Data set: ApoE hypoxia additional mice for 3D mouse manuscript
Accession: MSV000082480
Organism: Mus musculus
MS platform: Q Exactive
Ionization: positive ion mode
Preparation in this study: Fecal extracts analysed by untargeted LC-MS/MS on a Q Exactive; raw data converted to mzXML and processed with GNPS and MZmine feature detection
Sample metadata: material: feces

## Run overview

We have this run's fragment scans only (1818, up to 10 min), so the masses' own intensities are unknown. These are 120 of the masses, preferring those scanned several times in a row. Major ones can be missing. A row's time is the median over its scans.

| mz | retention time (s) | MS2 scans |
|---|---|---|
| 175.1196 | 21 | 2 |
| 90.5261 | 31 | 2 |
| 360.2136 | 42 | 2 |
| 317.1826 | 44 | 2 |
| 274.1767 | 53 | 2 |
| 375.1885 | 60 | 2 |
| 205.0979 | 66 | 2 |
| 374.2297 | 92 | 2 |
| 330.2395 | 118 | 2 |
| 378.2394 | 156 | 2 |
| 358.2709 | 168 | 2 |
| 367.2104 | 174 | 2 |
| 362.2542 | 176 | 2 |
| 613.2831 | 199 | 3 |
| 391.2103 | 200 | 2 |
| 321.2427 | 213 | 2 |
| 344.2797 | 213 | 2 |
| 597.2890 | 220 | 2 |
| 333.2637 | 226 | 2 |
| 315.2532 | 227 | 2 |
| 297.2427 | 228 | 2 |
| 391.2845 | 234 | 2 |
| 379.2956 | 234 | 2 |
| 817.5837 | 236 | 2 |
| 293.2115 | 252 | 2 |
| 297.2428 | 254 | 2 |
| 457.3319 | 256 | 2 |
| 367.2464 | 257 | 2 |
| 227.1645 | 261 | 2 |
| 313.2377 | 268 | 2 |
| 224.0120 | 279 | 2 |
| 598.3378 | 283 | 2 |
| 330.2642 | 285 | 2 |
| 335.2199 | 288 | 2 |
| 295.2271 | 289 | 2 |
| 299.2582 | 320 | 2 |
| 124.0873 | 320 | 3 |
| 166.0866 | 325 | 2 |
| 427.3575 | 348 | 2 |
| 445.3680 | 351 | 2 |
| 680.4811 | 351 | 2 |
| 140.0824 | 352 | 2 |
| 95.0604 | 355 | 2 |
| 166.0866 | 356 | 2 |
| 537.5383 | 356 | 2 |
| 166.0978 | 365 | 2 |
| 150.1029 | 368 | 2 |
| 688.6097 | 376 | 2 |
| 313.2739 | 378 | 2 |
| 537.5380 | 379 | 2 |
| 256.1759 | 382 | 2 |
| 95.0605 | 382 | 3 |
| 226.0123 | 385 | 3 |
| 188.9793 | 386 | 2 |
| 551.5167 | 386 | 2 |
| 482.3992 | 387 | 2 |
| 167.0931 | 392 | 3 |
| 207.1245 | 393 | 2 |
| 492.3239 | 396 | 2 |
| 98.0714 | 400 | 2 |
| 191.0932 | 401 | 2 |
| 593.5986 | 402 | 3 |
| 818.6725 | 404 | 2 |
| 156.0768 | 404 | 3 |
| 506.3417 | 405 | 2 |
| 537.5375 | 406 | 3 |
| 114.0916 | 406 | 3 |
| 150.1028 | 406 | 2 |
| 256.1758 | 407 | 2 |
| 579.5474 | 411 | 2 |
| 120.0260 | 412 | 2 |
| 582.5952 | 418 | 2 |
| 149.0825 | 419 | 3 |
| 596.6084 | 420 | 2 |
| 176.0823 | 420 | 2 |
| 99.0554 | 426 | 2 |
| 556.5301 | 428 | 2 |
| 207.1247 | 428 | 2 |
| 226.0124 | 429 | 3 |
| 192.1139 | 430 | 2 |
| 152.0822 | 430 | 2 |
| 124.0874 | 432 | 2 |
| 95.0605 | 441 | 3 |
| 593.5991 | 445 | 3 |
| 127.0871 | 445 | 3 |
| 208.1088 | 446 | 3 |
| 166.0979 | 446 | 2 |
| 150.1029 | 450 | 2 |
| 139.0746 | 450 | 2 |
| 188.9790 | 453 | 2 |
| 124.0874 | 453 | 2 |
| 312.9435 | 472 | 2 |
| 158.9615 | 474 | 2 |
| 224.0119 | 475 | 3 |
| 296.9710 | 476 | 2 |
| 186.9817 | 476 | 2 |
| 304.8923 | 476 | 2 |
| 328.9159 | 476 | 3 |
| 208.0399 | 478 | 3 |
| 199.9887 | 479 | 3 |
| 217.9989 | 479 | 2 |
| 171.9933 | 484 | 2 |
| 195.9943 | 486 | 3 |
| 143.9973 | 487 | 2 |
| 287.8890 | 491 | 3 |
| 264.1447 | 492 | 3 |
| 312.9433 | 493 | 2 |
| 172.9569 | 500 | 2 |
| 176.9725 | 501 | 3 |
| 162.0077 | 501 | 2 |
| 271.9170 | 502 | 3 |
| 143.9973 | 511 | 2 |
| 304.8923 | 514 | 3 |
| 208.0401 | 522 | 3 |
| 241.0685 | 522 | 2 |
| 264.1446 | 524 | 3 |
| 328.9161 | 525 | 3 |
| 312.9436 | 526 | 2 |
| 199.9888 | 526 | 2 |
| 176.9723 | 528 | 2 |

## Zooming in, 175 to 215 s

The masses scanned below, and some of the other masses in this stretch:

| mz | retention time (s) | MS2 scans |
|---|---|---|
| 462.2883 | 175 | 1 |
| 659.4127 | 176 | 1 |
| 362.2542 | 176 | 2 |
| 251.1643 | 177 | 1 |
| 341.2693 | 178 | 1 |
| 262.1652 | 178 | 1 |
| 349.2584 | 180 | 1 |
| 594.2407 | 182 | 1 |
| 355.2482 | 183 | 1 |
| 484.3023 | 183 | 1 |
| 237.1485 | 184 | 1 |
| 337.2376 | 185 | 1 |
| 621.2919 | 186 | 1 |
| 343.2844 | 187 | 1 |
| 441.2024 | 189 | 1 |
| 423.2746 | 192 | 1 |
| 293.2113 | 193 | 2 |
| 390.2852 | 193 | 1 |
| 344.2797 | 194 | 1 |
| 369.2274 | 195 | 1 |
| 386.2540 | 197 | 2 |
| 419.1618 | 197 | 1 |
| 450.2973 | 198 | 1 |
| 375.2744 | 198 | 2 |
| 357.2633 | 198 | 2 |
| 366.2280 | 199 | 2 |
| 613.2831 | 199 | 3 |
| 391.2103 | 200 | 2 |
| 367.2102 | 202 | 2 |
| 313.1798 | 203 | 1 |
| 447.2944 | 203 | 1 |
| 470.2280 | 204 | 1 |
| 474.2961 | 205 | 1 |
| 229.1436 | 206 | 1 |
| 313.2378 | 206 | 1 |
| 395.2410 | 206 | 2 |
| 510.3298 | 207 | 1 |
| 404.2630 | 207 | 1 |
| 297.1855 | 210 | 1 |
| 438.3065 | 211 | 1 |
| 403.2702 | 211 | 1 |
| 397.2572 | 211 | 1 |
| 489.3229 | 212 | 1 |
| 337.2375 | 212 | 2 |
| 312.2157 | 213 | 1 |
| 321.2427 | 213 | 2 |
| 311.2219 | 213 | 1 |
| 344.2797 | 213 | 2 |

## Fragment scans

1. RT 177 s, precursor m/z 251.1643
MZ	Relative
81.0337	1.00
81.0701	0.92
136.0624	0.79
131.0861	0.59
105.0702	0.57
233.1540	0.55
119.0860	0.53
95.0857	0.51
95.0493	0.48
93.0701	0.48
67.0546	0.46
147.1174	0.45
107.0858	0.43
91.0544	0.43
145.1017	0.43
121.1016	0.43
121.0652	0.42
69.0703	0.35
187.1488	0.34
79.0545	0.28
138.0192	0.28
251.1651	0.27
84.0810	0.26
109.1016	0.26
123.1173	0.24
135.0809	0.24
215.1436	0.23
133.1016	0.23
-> Mass differences fit H2O to 233.1540, 2 H2O to 215.1436, CH2O2 + H2O to 187.1488. Fragments with one fitting formula: 147.1174 C11H15+, 145.1017 C11H13+, 135.0809 C9H11O+, 133.1016 C10H13+, 131.0861 C10H11+, 123.1173 C9H15+, 121.1016 C9H13+, 121.0652 C8H9O+, 119.0860 C9H11+, 109.1016 C8H13+, 107.0858 C8H11+, 105.0702 C8H9+, 95.0857 C7H11+, 95.0493 C6H7O+, 93.0701 C7H9+, 91.0544 C7H7+, 84.0810 C5H10N+, 81.0701 C6H9+, 81.0337 C5H5O+, 79.0545 C6H7+, 69.0703 C5H9+, 67.0546 C5H7+. Often a marker: 91.0544 (benzyl or tropylium), 84.0810 (lysine or pipecolate immonium); isomers are possible. Formula: undetermined. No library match.

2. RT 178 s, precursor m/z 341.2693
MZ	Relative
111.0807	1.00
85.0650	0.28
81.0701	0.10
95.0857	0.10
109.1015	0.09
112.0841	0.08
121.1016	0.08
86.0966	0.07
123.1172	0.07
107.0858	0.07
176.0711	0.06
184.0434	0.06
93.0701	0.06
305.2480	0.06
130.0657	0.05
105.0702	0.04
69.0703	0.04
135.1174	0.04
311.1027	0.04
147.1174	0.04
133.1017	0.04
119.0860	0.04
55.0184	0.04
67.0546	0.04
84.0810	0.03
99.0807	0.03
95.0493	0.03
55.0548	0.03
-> Ion C20H37O4+, likely [M+H]+ of C20H36O4; structure open.
Peaks: m/z 305.2480 C20H33O2+ (loss of 2 H2O) | m/z 147.1174 C11H15+ | m/z 135.1174 C10H15+ | m/z 123.1172 C9H15+ | m/z 121.1016 C9H13+ | m/z 111.0807 C7H11O+ | m/z 109.1015 C8H13+ | m/z 107.0858 C8H11+ | m/z 105.0702 C8H9+ | m/z 95.0857 C7H11+ | m/z 93.0701 C7H9+ | m/z 85.0650 C5H9O+ | m/z 81.0701 C6H9+ | m/z 69.0703 C5H9+

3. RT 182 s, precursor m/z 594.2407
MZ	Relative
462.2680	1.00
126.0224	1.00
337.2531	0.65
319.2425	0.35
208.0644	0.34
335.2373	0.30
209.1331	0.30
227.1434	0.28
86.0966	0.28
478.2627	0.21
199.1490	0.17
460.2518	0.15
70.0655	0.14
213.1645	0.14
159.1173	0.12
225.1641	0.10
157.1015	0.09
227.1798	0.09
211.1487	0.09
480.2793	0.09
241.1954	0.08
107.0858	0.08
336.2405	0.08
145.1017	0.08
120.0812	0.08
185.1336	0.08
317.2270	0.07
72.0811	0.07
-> Best ion formula, uncertain: C26H44NO10S2+.
Peaks: m/z 460.2518 C23H40O7S+• | m/z 337.2531 C24H33O+ | m/z 335.2373 C24H31O+ | m/z 319.2425 C24H31+ | m/z 317.2270 C24H29+ | m/z 241.1954 C18H25+ | m/z 227.1798 C17H23+ | m/z 227.1434 C16H19O+ | m/z 225.1641 C17H21+ | m/z 213.1645 C16H21+ | m/z 211.1487 C16H19+ | m/z 209.1331 C16H17+ | m/z 208.0644 C7H14NO4S+ | m/z 199.1490 C15H19+ | m/z 185.1336 C14H17+ | m/z 159.1173 C12H15+ | m/z 157.1015 C12H13+ | m/z 145.1017 C11H13+ | m/z 126.0224 C2H8NO3S+ | m/z 120.0812 C8H10N+ | m/z 107.0858 C8H11+ | m/z 86.0966 C5H12N+ | m/z 72.0811 C4H10N+ | m/z 70.0655 C4H8N+

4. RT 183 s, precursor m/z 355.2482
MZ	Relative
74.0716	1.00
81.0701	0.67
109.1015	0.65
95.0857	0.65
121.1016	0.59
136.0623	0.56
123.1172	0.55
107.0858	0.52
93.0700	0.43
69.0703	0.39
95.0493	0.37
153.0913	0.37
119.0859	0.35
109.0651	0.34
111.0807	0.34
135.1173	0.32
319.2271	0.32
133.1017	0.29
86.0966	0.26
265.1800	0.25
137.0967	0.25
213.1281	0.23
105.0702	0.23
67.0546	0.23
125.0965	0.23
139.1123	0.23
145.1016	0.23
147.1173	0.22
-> Mass differences fit 2 H2O to 319.2271. Fragments with one fitting formula: 147.1173 C11H15+, 145.1016 C11H13+, 139.1123 C9H15O+, 137.0967 C9H13O+, 136.0623 C5H6N5+, 135.1173 C10H15+, 133.1017 C10H13+, 125.0965 C8H13O+, 123.1172 C9H15+, 121.1016 C9H13+, 119.0859 C9H11+, 111.0807 C7H11O+, 109.1015 C8H13+, 109.0651 C7H9O+, 107.0858 C8H11+, 105.0702 C8H9+, 95.0857 C7H11+, 95.0493 C6H7O+, 93.0700 C7H9+, 86.0966 C5H12N+, 81.0701 C6H9+, 74.0716 C2H8N3+, 69.0703 C5H9+, 67.0546 C5H7+. Often a marker: 136.0623 (protonated adenine), 86.0966 (leucine or isoleucine immonium); isomers are possible. Formula: undetermined. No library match.

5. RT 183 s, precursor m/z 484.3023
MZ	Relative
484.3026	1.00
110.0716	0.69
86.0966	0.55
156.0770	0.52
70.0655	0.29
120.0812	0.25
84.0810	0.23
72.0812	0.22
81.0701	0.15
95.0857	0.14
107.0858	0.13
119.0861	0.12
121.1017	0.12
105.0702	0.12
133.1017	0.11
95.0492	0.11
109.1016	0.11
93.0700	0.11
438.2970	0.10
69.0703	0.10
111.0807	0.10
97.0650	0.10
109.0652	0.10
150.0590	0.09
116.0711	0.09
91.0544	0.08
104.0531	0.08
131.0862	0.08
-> Ion C24H42N3O7+, likely [M+H]+ of C24H41N3O7; structure open. Likely class: Carboxylic acids and derivatives. A better scan would help confirm this.
Peaks: m/z 484.3026 precursor | m/z 438.2970 C23H40N3O5+ (loss of CH2O2) | m/z 156.0770 C6H10N3O2+ | m/z 133.1017 C10H13+ | m/z 131.0862 C10H11+ | m/z 121.1017 C9H13+ | m/z 120.0812 C8H10N+ | m/z 119.0861 C9H11+ | m/z 116.0711 C5H10NO2+ | m/z 111.0807 C7H11O+ | m/z 110.0716 C5H8N3+ | m/z 109.1016 C8H13+ | m/z 109.0652 C7H9O+ | m/z 107.0858 C8H11+ | m/z 105.0702 C8H9+ | m/z 97.0650 C6H9O+ | m/z 95.0857 C7H11+ | m/z 95.0492 C6H7O+ | m/z 93.0700 C7H9+ | m/z 91.0544 C7H7+ | m/z 86.0966 C5H12N+ | m/z 84.0810 C5H10N+ | m/z 81.0701 C6H9+ | m/z 72.0812 C4H10N+ | m/z 70.0655 C4H8N+ | m/z 69.0703 C5H9+

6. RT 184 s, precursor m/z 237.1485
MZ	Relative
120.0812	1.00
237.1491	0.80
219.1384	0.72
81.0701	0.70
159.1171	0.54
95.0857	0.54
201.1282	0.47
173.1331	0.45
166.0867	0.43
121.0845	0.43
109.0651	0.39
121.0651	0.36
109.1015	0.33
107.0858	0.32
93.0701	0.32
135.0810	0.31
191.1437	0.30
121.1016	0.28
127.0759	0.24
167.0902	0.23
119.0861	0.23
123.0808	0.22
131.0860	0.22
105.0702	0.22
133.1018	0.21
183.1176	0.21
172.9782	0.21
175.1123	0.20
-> Mass differences fit H2O to 219.1384, 2 H2O to 201.1282, CH2O2 to 191.1437, CH2O2 + H2O to 173.1331. Fragments with one fitting formula: 173.1331 C13H17+, 159.1171 C12H15+, 135.0810 C9H11O+, 133.1018 C10H13+, 131.0860 C10H11+, 127.0759 C7H11O2+, 123.0808 C8H11O+, 121.1016 C9H13+, 121.0651 C8H9O+, 119.0861 C9H11+, 109.1015 C8H13+, 109.0651 C7H9O+, 107.0858 C8H11+, 105.0702 C8H9+, 95.0857 C7H11+, 93.0701 C7H9+, 81.0701 C6H9+. Formula: undetermined. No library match.

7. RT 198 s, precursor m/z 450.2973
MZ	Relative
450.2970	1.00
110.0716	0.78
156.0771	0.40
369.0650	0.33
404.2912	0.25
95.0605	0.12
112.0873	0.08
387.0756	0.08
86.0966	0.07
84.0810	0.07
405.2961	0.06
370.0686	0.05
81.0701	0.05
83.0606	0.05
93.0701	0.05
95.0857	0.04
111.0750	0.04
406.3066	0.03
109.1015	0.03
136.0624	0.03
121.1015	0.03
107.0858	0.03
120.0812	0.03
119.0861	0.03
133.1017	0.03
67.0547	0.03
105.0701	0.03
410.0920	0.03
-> Best ion formula, uncertain: C24H40N3O5+.
Peaks: m/z 450.2970 precursor | m/z 406.3066 C23H40N3O3+ (loss of CO2) | m/z 404.2912 C23H38N3O3+ (loss of CH2O2) | m/z 156.0771 C6H10N3O2+ | m/z 121.1015 C9H13+ | m/z 112.0873 C5H10N3+ | m/z 110.0716 C5H8N3+ | m/z 109.1015 C8H13+ | m/z 95.0857 C7H11+ | m/z 95.0605 C5H7N2+ | m/z 93.0701 C7H9+ | m/z 86.0966 C5H12N+ | m/z 84.0810 C5H10N+ | m/z 83.0606 C4H7N2+ | m/z 81.0701 C6H9+

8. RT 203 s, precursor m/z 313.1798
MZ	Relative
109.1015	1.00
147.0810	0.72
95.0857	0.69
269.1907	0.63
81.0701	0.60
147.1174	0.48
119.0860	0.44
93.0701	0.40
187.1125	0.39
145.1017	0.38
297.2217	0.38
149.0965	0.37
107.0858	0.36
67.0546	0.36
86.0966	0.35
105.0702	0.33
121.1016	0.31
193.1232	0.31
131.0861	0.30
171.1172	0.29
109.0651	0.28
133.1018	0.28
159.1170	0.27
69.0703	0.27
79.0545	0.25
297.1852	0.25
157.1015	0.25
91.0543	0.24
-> Mass differences fit CO2 to 269.1907. Fragments with one fitting formula: 171.1172 C13H15+, 159.1170 C12H15+, 157.1015 C12H13+, 149.0965 C10H13O+, 147.1174 C11H15+, 145.1017 C11H13+, 133.1018 C10H13+, 131.0861 C10H11+, 121.1016 C9H13+, 119.0860 C9H11+, 109.1015 C8H13+, 109.0651 C7H9O+, 107.0858 C8H11+, 105.0702 C8H9+, 95.0857 C7H11+, 93.0701 C7H9+, 91.0543 C7H7+, 86.0966 C5H12N+, 81.0701 C6H9+, 79.0545 C6H7+, 69.0703 C5H9+, 67.0546 C5H7+. Often a marker: 91.0543 (benzyl or tropylium), 86.0966 (leucine or isoleucine immonium); isomers are possible. Formula: undetermined. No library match.

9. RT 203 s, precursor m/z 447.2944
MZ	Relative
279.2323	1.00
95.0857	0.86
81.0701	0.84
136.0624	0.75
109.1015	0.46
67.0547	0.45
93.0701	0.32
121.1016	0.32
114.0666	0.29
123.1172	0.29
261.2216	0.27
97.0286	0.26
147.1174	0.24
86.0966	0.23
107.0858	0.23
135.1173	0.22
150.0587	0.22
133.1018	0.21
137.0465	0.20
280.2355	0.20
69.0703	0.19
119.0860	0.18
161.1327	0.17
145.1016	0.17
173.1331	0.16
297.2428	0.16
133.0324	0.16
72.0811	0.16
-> Fragments with one fitting formula: 173.1331 C13H17+, 161.1327 C12H17+, 147.1174 C11H15+, 145.1016 C11H13+, 136.0624 C5H6N5+, 135.1173 C10H15+, 133.1018 C10H13+, 123.1172 C9H15+, 121.1016 C9H13+, 119.0860 C9H11+, 114.0666 C4H8N3O+, 109.1015 C8H13+, 107.0858 C8H11+, 97.0286 C5H5O2+, 95.0857 C7H11+, 93.0701 C7H9+, 86.0966 C5H12N+, 81.0701 C6H9+, 72.0811 C4H10N+, 69.0703 C5H9+, 67.0547 C5H7+. Often a marker: 136.0624 (protonated adenine), 86.0966 (leucine or isoleucine immonium); isomers are possible. Formula: undetermined. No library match.

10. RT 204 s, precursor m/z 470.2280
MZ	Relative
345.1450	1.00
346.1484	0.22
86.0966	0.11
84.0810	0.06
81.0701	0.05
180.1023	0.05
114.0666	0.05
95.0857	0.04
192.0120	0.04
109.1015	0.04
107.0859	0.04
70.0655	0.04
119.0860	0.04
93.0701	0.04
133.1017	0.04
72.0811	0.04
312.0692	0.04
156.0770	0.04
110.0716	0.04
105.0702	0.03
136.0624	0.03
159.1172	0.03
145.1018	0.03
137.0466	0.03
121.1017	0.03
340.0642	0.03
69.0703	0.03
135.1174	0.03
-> Fragments with one fitting formula: 86.0966 C5H12N+, 84.0810 C5H10N+, 81.0701 C6H9+. Formula: undetermined. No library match.

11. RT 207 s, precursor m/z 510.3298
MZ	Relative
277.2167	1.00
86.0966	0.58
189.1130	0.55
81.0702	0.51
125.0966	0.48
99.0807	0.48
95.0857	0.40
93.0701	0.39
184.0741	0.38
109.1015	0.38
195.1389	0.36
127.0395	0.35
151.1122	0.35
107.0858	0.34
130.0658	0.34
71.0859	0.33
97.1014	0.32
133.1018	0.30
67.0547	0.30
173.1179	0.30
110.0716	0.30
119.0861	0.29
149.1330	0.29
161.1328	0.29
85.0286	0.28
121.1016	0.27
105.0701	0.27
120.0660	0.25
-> Fragments with one fitting formula: 173.1179 C9H17O3+, 161.1328 C12H17+, 151.1122 C10H15O+, 149.1330 C11H17+, 133.1018 C10H13+, 130.0658 C9H8N+, 127.0395 C6H7O3+, 125.0966 C8H13O+, 121.1016 C9H13+, 120.0660 C4H10NO3+, 119.0861 C9H11+, 110.0716 C5H8N3+, 109.1015 C8H13+, 107.0858 C8H11+, 105.0701 C8H9+, 99.0807 C6H11O+, 97.1014 C7H13+, 95.0857 C7H11+, 93.0701 C7H9+, 86.0966 C5H12N+, 85.0286 C4H5O2+, 81.0702 C6H9+, 71.0859 C5H11+, 67.0547 C5H7+. Often a marker: 130.0658 (indole methylene), 110.0716 (histidine immonium); isomers are possible. Tentative formulas, best first: C25H44N5O6+ 0.16. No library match.

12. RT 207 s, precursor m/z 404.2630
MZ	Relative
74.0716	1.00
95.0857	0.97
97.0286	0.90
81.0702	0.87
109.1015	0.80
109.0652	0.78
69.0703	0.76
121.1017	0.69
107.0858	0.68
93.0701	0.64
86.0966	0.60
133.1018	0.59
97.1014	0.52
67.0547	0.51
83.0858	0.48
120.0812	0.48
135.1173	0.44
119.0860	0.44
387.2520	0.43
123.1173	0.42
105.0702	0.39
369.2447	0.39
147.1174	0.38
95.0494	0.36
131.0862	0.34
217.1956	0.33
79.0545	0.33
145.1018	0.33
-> Composition C20H38NO7+; not identified further.
Peaks: m/z 217.1956 C16H25+ | m/z 147.1174 C11H15+ | m/z 145.1018 C11H13+ | m/z 135.1173 C10H15+ | m/z 133.1018 C10H13+ | m/z 131.0862 C10H11+ | m/z 123.1173 C9H15+ | m/z 121.1017 C9H13+ | m/z 119.0860 C9H11+ | m/z 109.1015 C8H13+ | m/z 109.0652 C7H9O+ | m/z 107.0858 C8H11+ | m/z 105.0702 C8H9+ | m/z 97.1014 C7H13+ | m/z 97.0286 C5H5O2+ | m/z 95.0857 C7H11+ | m/z 95.0494 C6H7O+ | m/z 93.0701 C7H9+ | m/z 83.0858 C6H11+ | m/z 81.0702 C6H9+ | m/z 79.0545 C6H7+ | m/z 69.0703 C5H9+ | m/z 67.0547 C5H7+

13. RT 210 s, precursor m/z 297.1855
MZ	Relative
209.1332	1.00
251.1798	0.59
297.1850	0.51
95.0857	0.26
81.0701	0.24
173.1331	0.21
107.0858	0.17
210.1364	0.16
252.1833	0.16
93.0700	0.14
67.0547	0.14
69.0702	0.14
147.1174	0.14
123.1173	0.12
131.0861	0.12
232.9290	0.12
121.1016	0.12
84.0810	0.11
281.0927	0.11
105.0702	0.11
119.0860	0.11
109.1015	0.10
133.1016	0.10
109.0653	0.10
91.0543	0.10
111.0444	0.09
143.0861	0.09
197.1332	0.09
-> Mass differences fit CH2O2 to 251.1798. Fragments with one fitting formula: 173.1331 C13H17+, 147.1174 C11H15+, 143.0861 C11H11+, 133.1016 C10H13+, 131.0861 C10H11+, 123.1173 C9H15+, 121.1016 C9H13+, 119.0860 C9H11+, 111.0444 C6H7O2+, 109.1015 C8H13+, 109.0653 C7H9O+, 107.0858 C8H11+, 105.0702 C8H9+, 95.0857 C7H11+, 93.0700 C7H9+, 91.0543 C7H7+, 84.0810 C5H10N+, 81.0701 C6H9+, 69.0702 C5H9+, 67.0547 C5H7+. Formula: undetermined. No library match.

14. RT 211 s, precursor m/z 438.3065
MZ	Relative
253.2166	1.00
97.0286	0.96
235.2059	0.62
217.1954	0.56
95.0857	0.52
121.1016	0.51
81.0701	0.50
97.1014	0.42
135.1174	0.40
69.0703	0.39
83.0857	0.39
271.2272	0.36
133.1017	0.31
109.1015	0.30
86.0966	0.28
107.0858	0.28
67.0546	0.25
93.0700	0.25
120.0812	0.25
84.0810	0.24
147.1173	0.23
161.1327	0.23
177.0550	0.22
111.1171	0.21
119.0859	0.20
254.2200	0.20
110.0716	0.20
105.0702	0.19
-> Best ion formula, uncertain: C21H44NO8+. Another ion of the same compound would help confirm this.
Peaks: m/z 271.2272 C16H31O3+ | m/z 235.2059 C16H27O+ | m/z 217.1954 C16H25+ | m/z 177.0550 C10H9O3+ | m/z 161.1327 C12H17+ | m/z 147.1173 C11H15+ | m/z 135.1174 C10H15+ | m/z 133.1017 C10H13+ | m/z 121.1016 C9H13+ | m/z 120.0812 C8H10N+ | m/z 119.0859 C9H11+ | m/z 111.1171 C8H15+ | m/z 109.1015 C8H13+ | m/z 107.0858 C8H11+ | m/z 105.0702 C8H9+ | m/z 97.1014 C7H13+ | m/z 97.0286 C5H5O2+ | m/z 95.0857 C7H11+ | m/z 93.0700 C7H9+ | m/z 86.0966 C5H12N+ | m/z 84.0810 C5H10N+ | m/z 83.0857 C6H11+ | m/z 81.0701 C6H9+ | m/z 69.0703 C5H9+ | m/z 67.0546 C5H7+

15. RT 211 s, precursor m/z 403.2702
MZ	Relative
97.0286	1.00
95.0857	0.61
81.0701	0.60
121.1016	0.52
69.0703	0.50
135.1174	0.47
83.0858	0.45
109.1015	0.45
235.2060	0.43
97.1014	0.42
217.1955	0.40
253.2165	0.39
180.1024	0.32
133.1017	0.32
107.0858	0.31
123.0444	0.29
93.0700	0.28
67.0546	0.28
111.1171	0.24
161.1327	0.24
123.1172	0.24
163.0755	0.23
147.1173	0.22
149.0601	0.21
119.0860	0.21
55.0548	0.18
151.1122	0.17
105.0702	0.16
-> Fragments with one fitting formula: 161.1327 C12H17+, 151.1122 C10H15O+, 147.1173 C11H15+, 135.1174 C10H15+, 133.1017 C10H13+, 123.1172 C9H15+, 123.0444 C7H7O2+, 121.1016 C9H13+, 119.0860 C9H11+, 111.1171 C8H15+, 109.1015 C8H13+, 107.0858 C8H11+, 105.0702 C8H9+, 97.1014 C7H13+, 97.0286 C5H5O2+, 95.0857 C7H11+, 93.0700 C7H9+, 83.0858 C6H11+, 81.0701 C6H9+, 69.0703 C5H9+, 67.0546 C5H7+, 55.0548 C4H7+. Tentative formulas, best first: C22H35N4O3+ 0.10. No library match.

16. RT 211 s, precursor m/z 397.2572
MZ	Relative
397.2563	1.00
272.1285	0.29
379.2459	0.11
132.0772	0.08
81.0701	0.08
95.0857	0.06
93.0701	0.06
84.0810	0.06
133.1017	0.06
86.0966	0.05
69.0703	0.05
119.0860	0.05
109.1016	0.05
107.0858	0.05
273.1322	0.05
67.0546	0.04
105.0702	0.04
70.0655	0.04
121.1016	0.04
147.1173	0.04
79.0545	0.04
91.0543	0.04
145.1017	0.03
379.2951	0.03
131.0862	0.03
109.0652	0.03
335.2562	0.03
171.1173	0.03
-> Fragments with one fitting formula: 171.1173 C13H15+, 147.1173 C11H15+, 145.1017 C11H13+, 133.1017 C10H13+, 131.0862 C10H11+, 121.1016 C9H13+, 119.0860 C9H11+, 109.1016 C8H13+, 109.0652 C7H9O+, 107.0858 C8H11+, 105.0702 C8H9+, 95.0857 C7H11+, 93.0701 C7H9+, 91.0543 C7H7+, 86.0966 C5H12N+, 84.0810 C5H10N+, 81.0701 C6H9+, 79.0545 C6H7+, 70.0655 C4H8N+, 69.0703 C5H9+, 67.0546 C5H7+. Often a marker: 86.0966 (leucine or isoleucine immonium), 84.0810 (lysine or pipecolate immonium); isomers are possible. Formula: undetermined. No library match.

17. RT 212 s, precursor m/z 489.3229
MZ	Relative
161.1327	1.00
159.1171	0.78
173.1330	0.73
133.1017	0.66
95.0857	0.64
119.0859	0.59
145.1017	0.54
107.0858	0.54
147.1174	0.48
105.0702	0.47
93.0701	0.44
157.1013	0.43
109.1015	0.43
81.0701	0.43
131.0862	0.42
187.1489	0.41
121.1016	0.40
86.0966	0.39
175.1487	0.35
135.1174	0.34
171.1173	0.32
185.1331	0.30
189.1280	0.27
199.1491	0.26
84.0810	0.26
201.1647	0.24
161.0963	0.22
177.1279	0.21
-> Fragments with one fitting formula: 173.1330 C13H17+, 171.1173 C13H15+, 161.1327 C12H17+, 159.1171 C12H15+, 157.1013 C12H13+, 147.1174 C11H15+, 145.1017 C11H13+, 135.1174 C10H15+, 133.1017 C10H13+, 131.0862 C10H11+, 121.1016 C9H13+, 119.0859 C9H11+, 109.1015 C8H13+, 107.0858 C8H11+, 105.0702 C8H9+, 95.0857 C7H11+, 93.0701 C7H9+, 86.0966 C5H12N+, 84.0810 C5H10N+, 81.0701 C6H9+. Often a marker: 86.0966 (leucine or isoleucine immonium), 84.0810 (lysine or pipecolate immonium); isomers are possible. Formula: undetermined. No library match.

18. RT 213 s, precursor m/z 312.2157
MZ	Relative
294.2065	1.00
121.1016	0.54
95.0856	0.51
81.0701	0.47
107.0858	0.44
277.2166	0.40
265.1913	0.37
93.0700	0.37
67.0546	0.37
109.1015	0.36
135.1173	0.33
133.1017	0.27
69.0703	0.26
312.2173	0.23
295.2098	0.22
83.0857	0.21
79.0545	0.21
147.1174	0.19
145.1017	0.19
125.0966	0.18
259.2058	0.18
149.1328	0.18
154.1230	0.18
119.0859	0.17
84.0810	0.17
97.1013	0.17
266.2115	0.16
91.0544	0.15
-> Best ion formula, uncertain: C17H30NO4+.
Peaks: m/z 312.2173 precursor | m/z 294.2065 C17H28NO3+ (loss of H2O) | m/z 266.2115 C16H28NO2+ (loss of CH2O2) | m/z 154.1230 C9H16NO+ | m/z 149.1328 C11H17+ | m/z 147.1174 C11H15+ | m/z 145.1017 C11H13+ | m/z 135.1173 C10H15+ | m/z 133.1017 C10H13+ | m/z 125.0966 C8H13O+ | m/z 121.1016 C9H13+ | m/z 119.0859 C9H11+ | m/z 109.1015 C8H13+ | m/z 107.0858 C8H11+ | m/z 97.1013 C7H13+ | m/z 95.0856 C7H11+ | m/z 93.0700 C7H9+ | m/z 91.0544 C7H7+ | m/z 84.0810 C5H10N+ | m/z 83.0857 C6H11+ | m/z 81.0701 C6H9+ | m/z 79.0545 C6H7+ | m/z 69.0703 C5H9+ | m/z 67.0546 C5H7+

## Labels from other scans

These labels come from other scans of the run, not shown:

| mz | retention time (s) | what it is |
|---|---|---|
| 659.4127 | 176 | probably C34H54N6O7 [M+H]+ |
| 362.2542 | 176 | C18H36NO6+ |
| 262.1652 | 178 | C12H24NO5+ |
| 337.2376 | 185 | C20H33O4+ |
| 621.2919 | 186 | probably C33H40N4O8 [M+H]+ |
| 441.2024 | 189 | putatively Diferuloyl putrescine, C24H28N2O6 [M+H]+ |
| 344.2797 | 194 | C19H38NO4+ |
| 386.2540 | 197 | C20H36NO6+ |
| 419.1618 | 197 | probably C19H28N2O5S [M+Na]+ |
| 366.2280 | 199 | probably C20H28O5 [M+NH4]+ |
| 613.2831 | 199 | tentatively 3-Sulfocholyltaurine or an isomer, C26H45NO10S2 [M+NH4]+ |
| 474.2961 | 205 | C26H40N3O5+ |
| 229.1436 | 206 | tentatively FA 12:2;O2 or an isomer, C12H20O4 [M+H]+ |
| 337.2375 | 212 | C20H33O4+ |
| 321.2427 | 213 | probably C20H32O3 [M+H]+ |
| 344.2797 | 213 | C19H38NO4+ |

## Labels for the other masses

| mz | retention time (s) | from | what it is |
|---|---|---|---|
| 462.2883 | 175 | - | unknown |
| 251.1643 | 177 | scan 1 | unknown |
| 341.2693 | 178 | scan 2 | probably C20H36O4 [M+H]+ |
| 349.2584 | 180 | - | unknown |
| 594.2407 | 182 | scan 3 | tentatively C26H44NO10S2+ |
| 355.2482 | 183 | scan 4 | unknown |
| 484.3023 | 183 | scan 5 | probably C24H41N3O7 [M+H]+ |
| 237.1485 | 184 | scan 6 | unknown |
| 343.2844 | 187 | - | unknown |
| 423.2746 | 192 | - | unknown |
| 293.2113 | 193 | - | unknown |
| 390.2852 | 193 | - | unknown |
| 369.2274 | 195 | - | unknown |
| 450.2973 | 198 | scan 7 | tentatively C24H40N3O5+ |
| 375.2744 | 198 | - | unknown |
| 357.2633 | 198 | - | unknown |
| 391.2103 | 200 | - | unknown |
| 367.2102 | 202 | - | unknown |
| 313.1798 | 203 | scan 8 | unknown |
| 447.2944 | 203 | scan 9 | unknown |
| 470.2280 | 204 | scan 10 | unknown |
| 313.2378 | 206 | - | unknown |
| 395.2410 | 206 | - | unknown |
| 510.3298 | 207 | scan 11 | unknown |
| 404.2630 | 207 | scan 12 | C20H38NO7+ |
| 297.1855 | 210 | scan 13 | unknown |
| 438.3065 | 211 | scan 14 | tentatively C21H44NO8+ |
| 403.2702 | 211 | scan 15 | unknown |
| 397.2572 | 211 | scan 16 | unknown |
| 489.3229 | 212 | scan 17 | unknown |
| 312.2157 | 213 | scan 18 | tentatively C17H30NO4+ |
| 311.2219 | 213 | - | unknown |